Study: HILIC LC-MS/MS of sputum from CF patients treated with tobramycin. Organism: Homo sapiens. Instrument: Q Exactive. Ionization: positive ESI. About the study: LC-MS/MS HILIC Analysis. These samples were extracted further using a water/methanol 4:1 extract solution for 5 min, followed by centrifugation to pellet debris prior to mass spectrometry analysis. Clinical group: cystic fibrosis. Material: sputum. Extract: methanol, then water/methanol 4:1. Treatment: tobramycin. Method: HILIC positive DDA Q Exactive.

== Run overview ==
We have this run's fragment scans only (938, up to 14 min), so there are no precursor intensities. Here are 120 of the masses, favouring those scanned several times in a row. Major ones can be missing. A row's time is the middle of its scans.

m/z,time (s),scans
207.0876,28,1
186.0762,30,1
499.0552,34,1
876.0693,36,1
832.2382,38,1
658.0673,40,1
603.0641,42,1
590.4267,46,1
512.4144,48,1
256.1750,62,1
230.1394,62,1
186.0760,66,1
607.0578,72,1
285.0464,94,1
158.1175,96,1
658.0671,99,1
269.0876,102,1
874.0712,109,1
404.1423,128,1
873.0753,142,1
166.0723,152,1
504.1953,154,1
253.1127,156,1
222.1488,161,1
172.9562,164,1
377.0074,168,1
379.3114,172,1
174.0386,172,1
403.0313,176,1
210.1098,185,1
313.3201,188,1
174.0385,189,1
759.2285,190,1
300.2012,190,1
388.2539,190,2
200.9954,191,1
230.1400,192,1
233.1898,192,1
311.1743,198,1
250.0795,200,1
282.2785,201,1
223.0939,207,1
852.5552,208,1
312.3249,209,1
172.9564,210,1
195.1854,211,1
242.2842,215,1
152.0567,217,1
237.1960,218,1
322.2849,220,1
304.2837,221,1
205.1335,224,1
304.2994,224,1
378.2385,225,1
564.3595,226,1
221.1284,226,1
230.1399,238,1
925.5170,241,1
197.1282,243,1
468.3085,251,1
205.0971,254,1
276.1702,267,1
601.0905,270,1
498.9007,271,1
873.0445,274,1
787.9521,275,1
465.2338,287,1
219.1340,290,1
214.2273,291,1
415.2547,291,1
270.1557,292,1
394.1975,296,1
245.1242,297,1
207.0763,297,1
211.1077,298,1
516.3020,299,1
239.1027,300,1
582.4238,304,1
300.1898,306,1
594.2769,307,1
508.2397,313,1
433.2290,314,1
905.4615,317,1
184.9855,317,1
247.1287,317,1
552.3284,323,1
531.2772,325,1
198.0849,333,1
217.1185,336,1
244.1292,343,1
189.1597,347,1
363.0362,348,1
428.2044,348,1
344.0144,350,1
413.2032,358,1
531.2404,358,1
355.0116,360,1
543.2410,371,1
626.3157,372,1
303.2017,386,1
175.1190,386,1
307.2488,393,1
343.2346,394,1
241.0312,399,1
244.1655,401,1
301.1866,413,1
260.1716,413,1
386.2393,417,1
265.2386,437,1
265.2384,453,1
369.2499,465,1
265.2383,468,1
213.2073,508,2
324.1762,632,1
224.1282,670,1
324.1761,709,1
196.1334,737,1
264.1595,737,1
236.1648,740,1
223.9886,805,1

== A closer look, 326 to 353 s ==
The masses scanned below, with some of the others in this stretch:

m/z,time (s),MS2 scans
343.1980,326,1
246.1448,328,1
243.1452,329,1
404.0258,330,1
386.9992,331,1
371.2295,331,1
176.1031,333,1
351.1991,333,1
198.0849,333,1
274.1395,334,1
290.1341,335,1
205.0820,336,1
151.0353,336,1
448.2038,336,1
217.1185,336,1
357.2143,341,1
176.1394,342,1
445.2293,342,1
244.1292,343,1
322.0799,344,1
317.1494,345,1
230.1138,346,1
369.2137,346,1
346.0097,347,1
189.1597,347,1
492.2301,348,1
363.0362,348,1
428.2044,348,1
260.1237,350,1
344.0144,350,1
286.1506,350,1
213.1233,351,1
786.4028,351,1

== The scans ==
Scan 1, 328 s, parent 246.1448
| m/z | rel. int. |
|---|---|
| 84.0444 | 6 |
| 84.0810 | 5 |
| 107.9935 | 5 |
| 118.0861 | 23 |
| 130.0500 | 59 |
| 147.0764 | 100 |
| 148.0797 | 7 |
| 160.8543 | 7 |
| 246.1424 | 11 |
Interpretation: Likely formula C10H19N3O4 ([M+H]+, ion C10H20N3O4+). Class: Carboxylic acids and derivatives.
Candidates for C10H19N3O4 [M+H]+, with the chance of each: H-Val-Gln-OH, CC(C)C(N)C(=O)NC(CCC(N)=O)C(=O)O: 0.17; 5-amino-2-(butan-2-ylcarbamoylamino)-5-oxopentanoic acid, CCC(C)NC(=O)NC(CCC(N)=O)C(=O)O: 0.04; 5-amino-2-(tert-butylcarbamoylamino)-5-oxopentanoic acid, CC(C)(C)NC(=O)NC(CCC(N)=O)C(=O)O: 0.04; 5-amino-2-(2-aminopentanoylamino)-5-oxopentanoic acid, CCCC(N)C(=O)NC(CCC(N)=O)C(=O)O (in silico): 0.03; 5-amino-2-(5-aminopentanoylamino)-5-oxopentanoic acid, NCCCCC(=O)NC(CCC(N)=O)C(=O)O (in silico): 0.03; not listed: 0.69
Assigned peaks: 246.1424 C10H20N3O4+ (precursor); 147.0764 C5H11N2O3+; 130.0500 C5H8NO3+; 118.0861 C5H12NO2+; 84.0810 C5H10N+; 84.0444 C4H6NO+

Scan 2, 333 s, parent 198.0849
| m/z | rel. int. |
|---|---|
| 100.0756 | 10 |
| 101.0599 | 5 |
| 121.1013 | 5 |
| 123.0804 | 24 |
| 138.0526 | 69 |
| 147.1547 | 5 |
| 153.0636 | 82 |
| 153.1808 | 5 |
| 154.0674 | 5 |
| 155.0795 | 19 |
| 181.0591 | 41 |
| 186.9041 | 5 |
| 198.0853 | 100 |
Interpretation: [M+Na]+ of Citrulline (C6H13N3O3); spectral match. NC(=O)NCCCC(N)C(=O)O. Belongs to Organic acids and derivatives > Carboxylic acids and derivatives.
Assigned peaks: 198.0853 C6H13N3NaO3+ (precursor); 181.0591 C6H10N2NaO3+; 155.0795 C5H12N2NaO2+; 153.0636 C5H10N2NaO2+; 138.0526 C5H9NNaO2+; 100.0756 C5H10NO+

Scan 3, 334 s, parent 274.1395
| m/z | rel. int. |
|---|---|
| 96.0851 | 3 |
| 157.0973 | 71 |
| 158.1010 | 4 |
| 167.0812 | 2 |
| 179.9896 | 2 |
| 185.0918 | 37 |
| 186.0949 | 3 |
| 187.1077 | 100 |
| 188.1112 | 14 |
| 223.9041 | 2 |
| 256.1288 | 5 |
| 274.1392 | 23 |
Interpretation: Likely formula C11H19N3O5 ([M+H]+, ion C11H20N3O5+).
Candidates for C11H19N3O5 [M+H]+, with the chance of each: Ser-Pro-Ala, CC(NC(=O)C1CCCN1C(=O)C(N)CO)C(=O)O: 0.21; not listed: 0.79
Assigned peaks: 274.1392 C11H20N3O5+ (precursor); 256.1288 C11H18N3O4+; 187.1077 C8H15N2O3+; 185.0918 C8H13N2O3+; 157.0973 C7H13N2O2+

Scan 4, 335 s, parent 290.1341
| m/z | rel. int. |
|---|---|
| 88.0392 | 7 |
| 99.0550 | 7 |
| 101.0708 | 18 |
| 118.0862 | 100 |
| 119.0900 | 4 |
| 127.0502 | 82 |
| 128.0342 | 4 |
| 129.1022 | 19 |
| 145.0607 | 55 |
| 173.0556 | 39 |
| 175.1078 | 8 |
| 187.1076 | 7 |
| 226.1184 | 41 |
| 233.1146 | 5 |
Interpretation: Likely formula C11H19N3O6 ([M+H]+, ion C11H20N3O6+).
Candidates for C11H19N3O6 [M+H]+, with the chance of each: Gly-Asp-Val, CC(C)C(NC(=O)C(CC(=O)O)NC(=O)CN)C(=O)O: 0.47; not listed: 0.53
Assigned peaks: 226.1184 C10H16N3O3+; 187.1076 C8H15N2O3+; 175.1078 C7H15N2O3+; 173.0556 C6H9N2O4+; 145.0607 C5H9N2O3+; 129.1022 C6H13N2O+; 128.0342 C5H6NO3+; 127.0502 C5H7N2O2+; 118.0862 C5H12NO2+; 101.0708 C4H9N2O+; 99.0550 C4H7N2O+; 88.0392 C3H6NO2+

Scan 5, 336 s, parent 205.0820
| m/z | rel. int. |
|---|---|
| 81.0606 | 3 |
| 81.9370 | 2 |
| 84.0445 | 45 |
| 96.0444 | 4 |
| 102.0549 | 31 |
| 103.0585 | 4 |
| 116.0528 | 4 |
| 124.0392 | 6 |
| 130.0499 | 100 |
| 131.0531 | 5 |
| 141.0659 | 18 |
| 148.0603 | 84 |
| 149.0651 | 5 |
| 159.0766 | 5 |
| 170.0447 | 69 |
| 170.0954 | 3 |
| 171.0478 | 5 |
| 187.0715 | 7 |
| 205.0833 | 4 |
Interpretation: [M+H]+ of C7H12N2O5; probably glycyl-glutamate, NCC(=O)NC(CCC(=O)O)C(=O)O or a near isomer. Class: Carboxylic acids and derivatives.
Assigned peaks: 205.0833 C7H13N2O5+ (precursor); 187.0715 C7H11N2O4+; 170.0447 C7H8NO4+; 159.0766 C6H11N2O3+; 148.0603 C5H10NO4+; 141.0659 C6H9N2O2+; 130.0499 C5H8NO3+; 124.0392 C6H6NO2+; 102.0549 C4H8NO2+; 96.0444 C5H6NO+; 84.0445 C4H6NO+

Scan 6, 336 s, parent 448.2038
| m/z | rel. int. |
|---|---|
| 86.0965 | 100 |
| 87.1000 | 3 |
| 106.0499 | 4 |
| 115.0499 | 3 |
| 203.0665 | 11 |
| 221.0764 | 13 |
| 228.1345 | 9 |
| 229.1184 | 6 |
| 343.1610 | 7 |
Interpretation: Likely formula C17H29N5O9 ([M+H]+, ion C17H30N5O9+). Class: Polypeptides.
Candidates for C17H29N5O9 [M+H]+, with the chance of each: CC(C)CC(N)C(=O)NC(CC(N)=O)C(=O)NC(CC(=O)O)C(=O)NC(CO)C(=O)O (in silico): 0.05; CC(C)CC(NC(=O)CNC(=O)CN)C(=O)NC(CC(=O)O)C(=O)NC(CO)C(=O)O (in silico): 0.05; not listed: 0.90
Assigned peaks: 343.1610 C14H23N4O6+; 229.1184 C10H17N2O4+; 228.1345 C10H18N3O3+; 221.0764 C7H13N2O6+; 203.0665 C7H11N2O5+; 86.0965 C5H12N+

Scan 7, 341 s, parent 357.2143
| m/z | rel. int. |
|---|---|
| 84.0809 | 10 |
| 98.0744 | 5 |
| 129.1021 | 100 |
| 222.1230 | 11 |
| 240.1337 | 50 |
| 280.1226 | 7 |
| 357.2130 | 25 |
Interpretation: The ion is C16H29N4O5+.
Candidates, with the chance of each: Glu-Lys-Val, CC(C)C(NC(=O)C(CCCCN)NC(=O)C(N)CCC(=O)O)C(=O)O as [M+H-H2O]+: 0.17; CC(C)C(NC(=O)C(CCCCN)NC(=O)C1CCC(=O)N1)C(=O)O as [M+H]+ (in silico): 0.11; not listed: 0.72
Assigned peaks: 357.2130 C16H29N4O5+ (precursor); 240.1337 C11H18N3O3+; 222.1230 C11H16N3O2+; 129.1021 C6H13N2O+; 84.0809 C5H10N+

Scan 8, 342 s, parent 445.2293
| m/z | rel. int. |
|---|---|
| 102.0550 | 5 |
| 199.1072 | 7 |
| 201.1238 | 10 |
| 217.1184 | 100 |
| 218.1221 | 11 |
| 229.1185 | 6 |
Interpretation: Likely formula C19H32N4O8 ([M+H]+, ion C19H33N4O8+). Class: Polypeptides.
Candidates for C19H32N4O8 [M+H]+, with the chance of each: CCC(C)C(NC(=O)C(N)CC(=O)O)C(=O)N1CCCC1C(=O)NC(C(=O)O)C(C)O (in silico): 0.07; CC(C)CC(NC(=O)C(N)CC(=O)O)C(=O)N1CCCC1C(=O)NC(C(=O)O)C(C)O (in silico): 0.05; CC(C)C(NC(=O)C(N)CCC(=O)O)C(=O)N1CCCC1C(=O)NC(C(=O)O)C(C)O (in silico): 0.03; not listed: 0.85
Assigned peaks: 229.1185 C10H17N2O4+; 217.1184 C9H17N2O4+; 201.1238 C9H17N2O3+; 199.1072 C9H15N2O3+; 102.0550 C4H8NO2+

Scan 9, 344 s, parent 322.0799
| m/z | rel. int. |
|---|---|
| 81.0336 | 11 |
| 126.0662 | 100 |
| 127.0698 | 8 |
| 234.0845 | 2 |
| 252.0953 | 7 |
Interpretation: The ion is C12H17KN3O5+. This ion alone may not settle the call.
Assigned peaks: 126.0662 C5H8N3O+; 81.0336 C5H5O+

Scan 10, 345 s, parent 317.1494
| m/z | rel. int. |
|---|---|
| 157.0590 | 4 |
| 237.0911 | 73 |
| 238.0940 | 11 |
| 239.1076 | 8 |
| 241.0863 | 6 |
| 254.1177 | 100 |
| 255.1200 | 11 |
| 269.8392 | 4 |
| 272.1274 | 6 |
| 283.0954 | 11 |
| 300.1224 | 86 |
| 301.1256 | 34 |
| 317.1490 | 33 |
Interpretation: The ion is C17H21N2O4+.
Assigned peaks: 317.1490 C17H21N2O4+ (precursor); 300.1224 C17H18NO4+; 272.1274 C16H18NO3+; 254.1177 C16H16NO2+; 241.0863 C15H13O3+; 237.0911 C16H13O2+

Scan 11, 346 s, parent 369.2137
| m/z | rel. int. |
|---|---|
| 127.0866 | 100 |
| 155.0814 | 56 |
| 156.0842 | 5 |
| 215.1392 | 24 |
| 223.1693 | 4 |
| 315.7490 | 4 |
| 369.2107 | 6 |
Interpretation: Likely formula C17H28N4O5 ([M+H]+, ion C17H29N4O5+). Class: Polypeptides.
Candidates for C17H28N4O5 [M+H]+, with the chance of each: CC(C)C(NC(=O)C1CCCN1C(=O)C1CCCN1C(=O)CN)C(=O)O (in silico): 0.19; not listed: 0.81
Assigned peaks: 369.2107 C17H29N4O5+ (precursor); 223.1693 C14H23O2+; 215.1392 C10H19N2O3+; 155.0814 C7H11N2O2+; 127.0866 C6H11N2O+

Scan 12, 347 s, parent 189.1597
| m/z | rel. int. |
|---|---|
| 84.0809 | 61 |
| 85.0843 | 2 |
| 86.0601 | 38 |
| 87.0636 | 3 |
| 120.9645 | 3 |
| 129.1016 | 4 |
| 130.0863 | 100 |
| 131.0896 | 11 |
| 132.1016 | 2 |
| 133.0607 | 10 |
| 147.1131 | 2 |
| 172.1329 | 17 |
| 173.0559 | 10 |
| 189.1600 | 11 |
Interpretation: Tentative composition C9H21N2O2+. This ion alone may not settle the call.
Assigned peaks: 189.1600 C9H21N2O2+ (precursor); 172.1329 C9H18NO2+; 130.0863 C6H12NO2+; 129.1016 C6H13N2O+; 86.0601 C4H8NO+; 84.0809 C5H10N+

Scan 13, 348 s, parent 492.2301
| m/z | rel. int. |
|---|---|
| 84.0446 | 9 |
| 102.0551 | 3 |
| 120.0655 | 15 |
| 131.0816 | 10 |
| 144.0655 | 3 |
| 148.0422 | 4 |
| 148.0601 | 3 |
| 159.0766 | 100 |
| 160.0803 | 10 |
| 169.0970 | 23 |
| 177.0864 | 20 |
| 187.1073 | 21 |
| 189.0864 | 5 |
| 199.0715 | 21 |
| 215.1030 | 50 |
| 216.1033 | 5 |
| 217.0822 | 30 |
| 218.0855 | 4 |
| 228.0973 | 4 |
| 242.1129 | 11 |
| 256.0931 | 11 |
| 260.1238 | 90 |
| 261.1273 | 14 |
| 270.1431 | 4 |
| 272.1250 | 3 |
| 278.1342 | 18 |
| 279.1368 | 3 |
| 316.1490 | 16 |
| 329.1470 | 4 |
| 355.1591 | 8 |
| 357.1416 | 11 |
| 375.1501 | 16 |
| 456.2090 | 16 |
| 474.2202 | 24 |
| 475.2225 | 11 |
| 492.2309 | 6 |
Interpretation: Likely formula C19H33N5O10 ([M+H]+, ion C19H34N5O10+). Class: Polypeptides.
Candidates for C19H33N5O10 [M+H]+, with the chance of each: CC(C)C(N)C(=O)NC(CC(=O)O)C(=O)NC(C(=O)NCC(=O)NC(C(=O)O)C(C)O)C(C)O (in silico): 0.18; not listed: 0.82
Assigned peaks: 492.2309 C19H34N5O10+ (precursor); 474.2202 C19H32N5O9+; 456.2090 C19H30N5O8+; 375.1501 C14H23N4O8+; 357.1416 C16H23NO8+•; 355.1591 C14H27O10+; 278.1342 C10H20N3O6+; 260.1238 C10H18N3O5+; 256.0931 C10H14N3O5+; 242.1129 C10H16N3O4+; 228.0973 C9H14N3O4+; 217.0822 C8H13N2O5+; 215.1030 C9H15N2O4+; 199.0715 C8H11N2O4+; 189.0864 C7H13N2O4+; 187.1073 C8H15N2O3+; 177.0864 C6H13N2O4+; 169.0970 C8H13N2O2+; 159.0766 C6H11N2O3+; 131.0816 C5H11N2O2+; 120.0655 C4H10NO3+; 84.0446 C4H6NO+

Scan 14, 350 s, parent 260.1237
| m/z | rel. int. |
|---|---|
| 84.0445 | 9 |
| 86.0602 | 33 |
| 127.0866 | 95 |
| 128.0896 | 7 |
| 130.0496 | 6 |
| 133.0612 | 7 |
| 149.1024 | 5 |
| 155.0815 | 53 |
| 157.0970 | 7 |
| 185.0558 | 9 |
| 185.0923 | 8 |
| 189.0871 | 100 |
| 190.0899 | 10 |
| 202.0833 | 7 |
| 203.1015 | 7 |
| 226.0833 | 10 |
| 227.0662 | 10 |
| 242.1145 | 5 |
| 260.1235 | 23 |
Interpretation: Likely formula C10H17N3O5 ([M+H]+, ion C10H18N3O5+). Class: Carboxylic acids and derivatives.
Candidates for C10H17N3O5 [M+H]+, with the chance of each: CC(N)C(=O)N1CC(O)CC1C(=O)NCC(=O)O: 0.27; not listed: 0.73
Assigned peaks: 260.1235 C10H18N3O5+ (precursor); 189.0871 C7H13N2O4+; 185.0923 C8H13N2O3+; 185.0558 C7H9N2O4+; 157.0970 C7H13N2O2+; 155.0815 C7H11N2O2+; 133.0612 C4H9N2O3+; 130.0496 C5H8NO3+; 127.0866 C6H11N2O+; 86.0602 C4H8NO+; 84.0445 C4H6NO+

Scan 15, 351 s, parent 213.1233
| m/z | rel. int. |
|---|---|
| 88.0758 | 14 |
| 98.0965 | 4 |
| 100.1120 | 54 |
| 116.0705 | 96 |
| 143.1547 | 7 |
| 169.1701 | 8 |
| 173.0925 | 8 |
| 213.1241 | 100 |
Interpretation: Likely formula C10H16N2O3 ([M+H]+, ion C10H17N2O3+). Class: Carboxylic acids and derivatives.
Candidates for C10H16N2O3 [M+H]+, with the chance of each: Pro-Pro, O=C(O)C1CCCN1C(=O)C1CCCN1: 0.45; not listed: 0.55
Assigned peaks: 213.1241 C10H17N2O3+ (precursor); 173.0925 C7H13N2O3+; 116.0705 C5H10NO2+; 100.1120 C6H14N+; 98.0965 C6H12N+; 88.0758 C4H10NO+

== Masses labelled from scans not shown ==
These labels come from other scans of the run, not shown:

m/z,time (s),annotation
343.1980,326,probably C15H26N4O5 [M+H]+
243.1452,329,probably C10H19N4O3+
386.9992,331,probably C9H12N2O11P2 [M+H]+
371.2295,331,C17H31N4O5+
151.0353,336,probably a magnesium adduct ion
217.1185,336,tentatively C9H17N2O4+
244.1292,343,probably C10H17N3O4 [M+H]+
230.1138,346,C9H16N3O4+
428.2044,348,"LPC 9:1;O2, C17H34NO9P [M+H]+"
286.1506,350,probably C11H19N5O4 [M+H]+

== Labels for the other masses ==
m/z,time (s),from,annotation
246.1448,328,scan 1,probably C10H19N3O4 [M+H]+
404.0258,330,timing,probably [M+NH4]+ of the molecule that gives 386.9992 (C9H12N2O11P2)
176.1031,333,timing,probably [M+H]+ of the molecule that gives 198.0849 (putatively Citrulline)
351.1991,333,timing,probably [2M+H]+ of the molecule that gives 198.0849 (putatively Citrulline)
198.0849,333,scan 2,"putatively Citrulline, C6H13N3O3 [M+Na]+"
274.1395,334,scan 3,probably C11H19N3O5 [M+H]+
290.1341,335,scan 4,probably C11H19N3O6 [M+H]+
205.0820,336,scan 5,"likely glycyl-glutamate or an isomer, C7H12N2O5 [M+H]+"
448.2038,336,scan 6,probably C17H29N5O9 [M+H]+
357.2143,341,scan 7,C16H29N4O5+
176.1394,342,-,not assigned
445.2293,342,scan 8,probably C19H32N4O8 [M+H]+
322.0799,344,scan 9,probably C12H17KN3O5+
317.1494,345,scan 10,C17H21N2O4+
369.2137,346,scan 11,probably C17H28N4O5 [M+H]+
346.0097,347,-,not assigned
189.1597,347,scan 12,tentatively C9H21N2O2+
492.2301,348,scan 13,probably C19H33N5O10 [M+H]+
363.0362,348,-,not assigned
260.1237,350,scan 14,probably C10H17N3O5 [M+H]+
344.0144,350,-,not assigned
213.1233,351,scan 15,probably C10H16N2O3 [M+H]+
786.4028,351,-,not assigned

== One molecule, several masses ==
- At 331 s, 2 masses probably come from one molecule, C9H12N2O11P2: 386.9992 [M+H]+ and 404.0258 [M+NH4]+.
- At 333 s, 3 masses probably come from one molecule, putatively Citrulline (C6H13N3O3): 198.0849 [M+Na]+, 176.1031 [M+H]+ and 351.1991 [2M+H]+.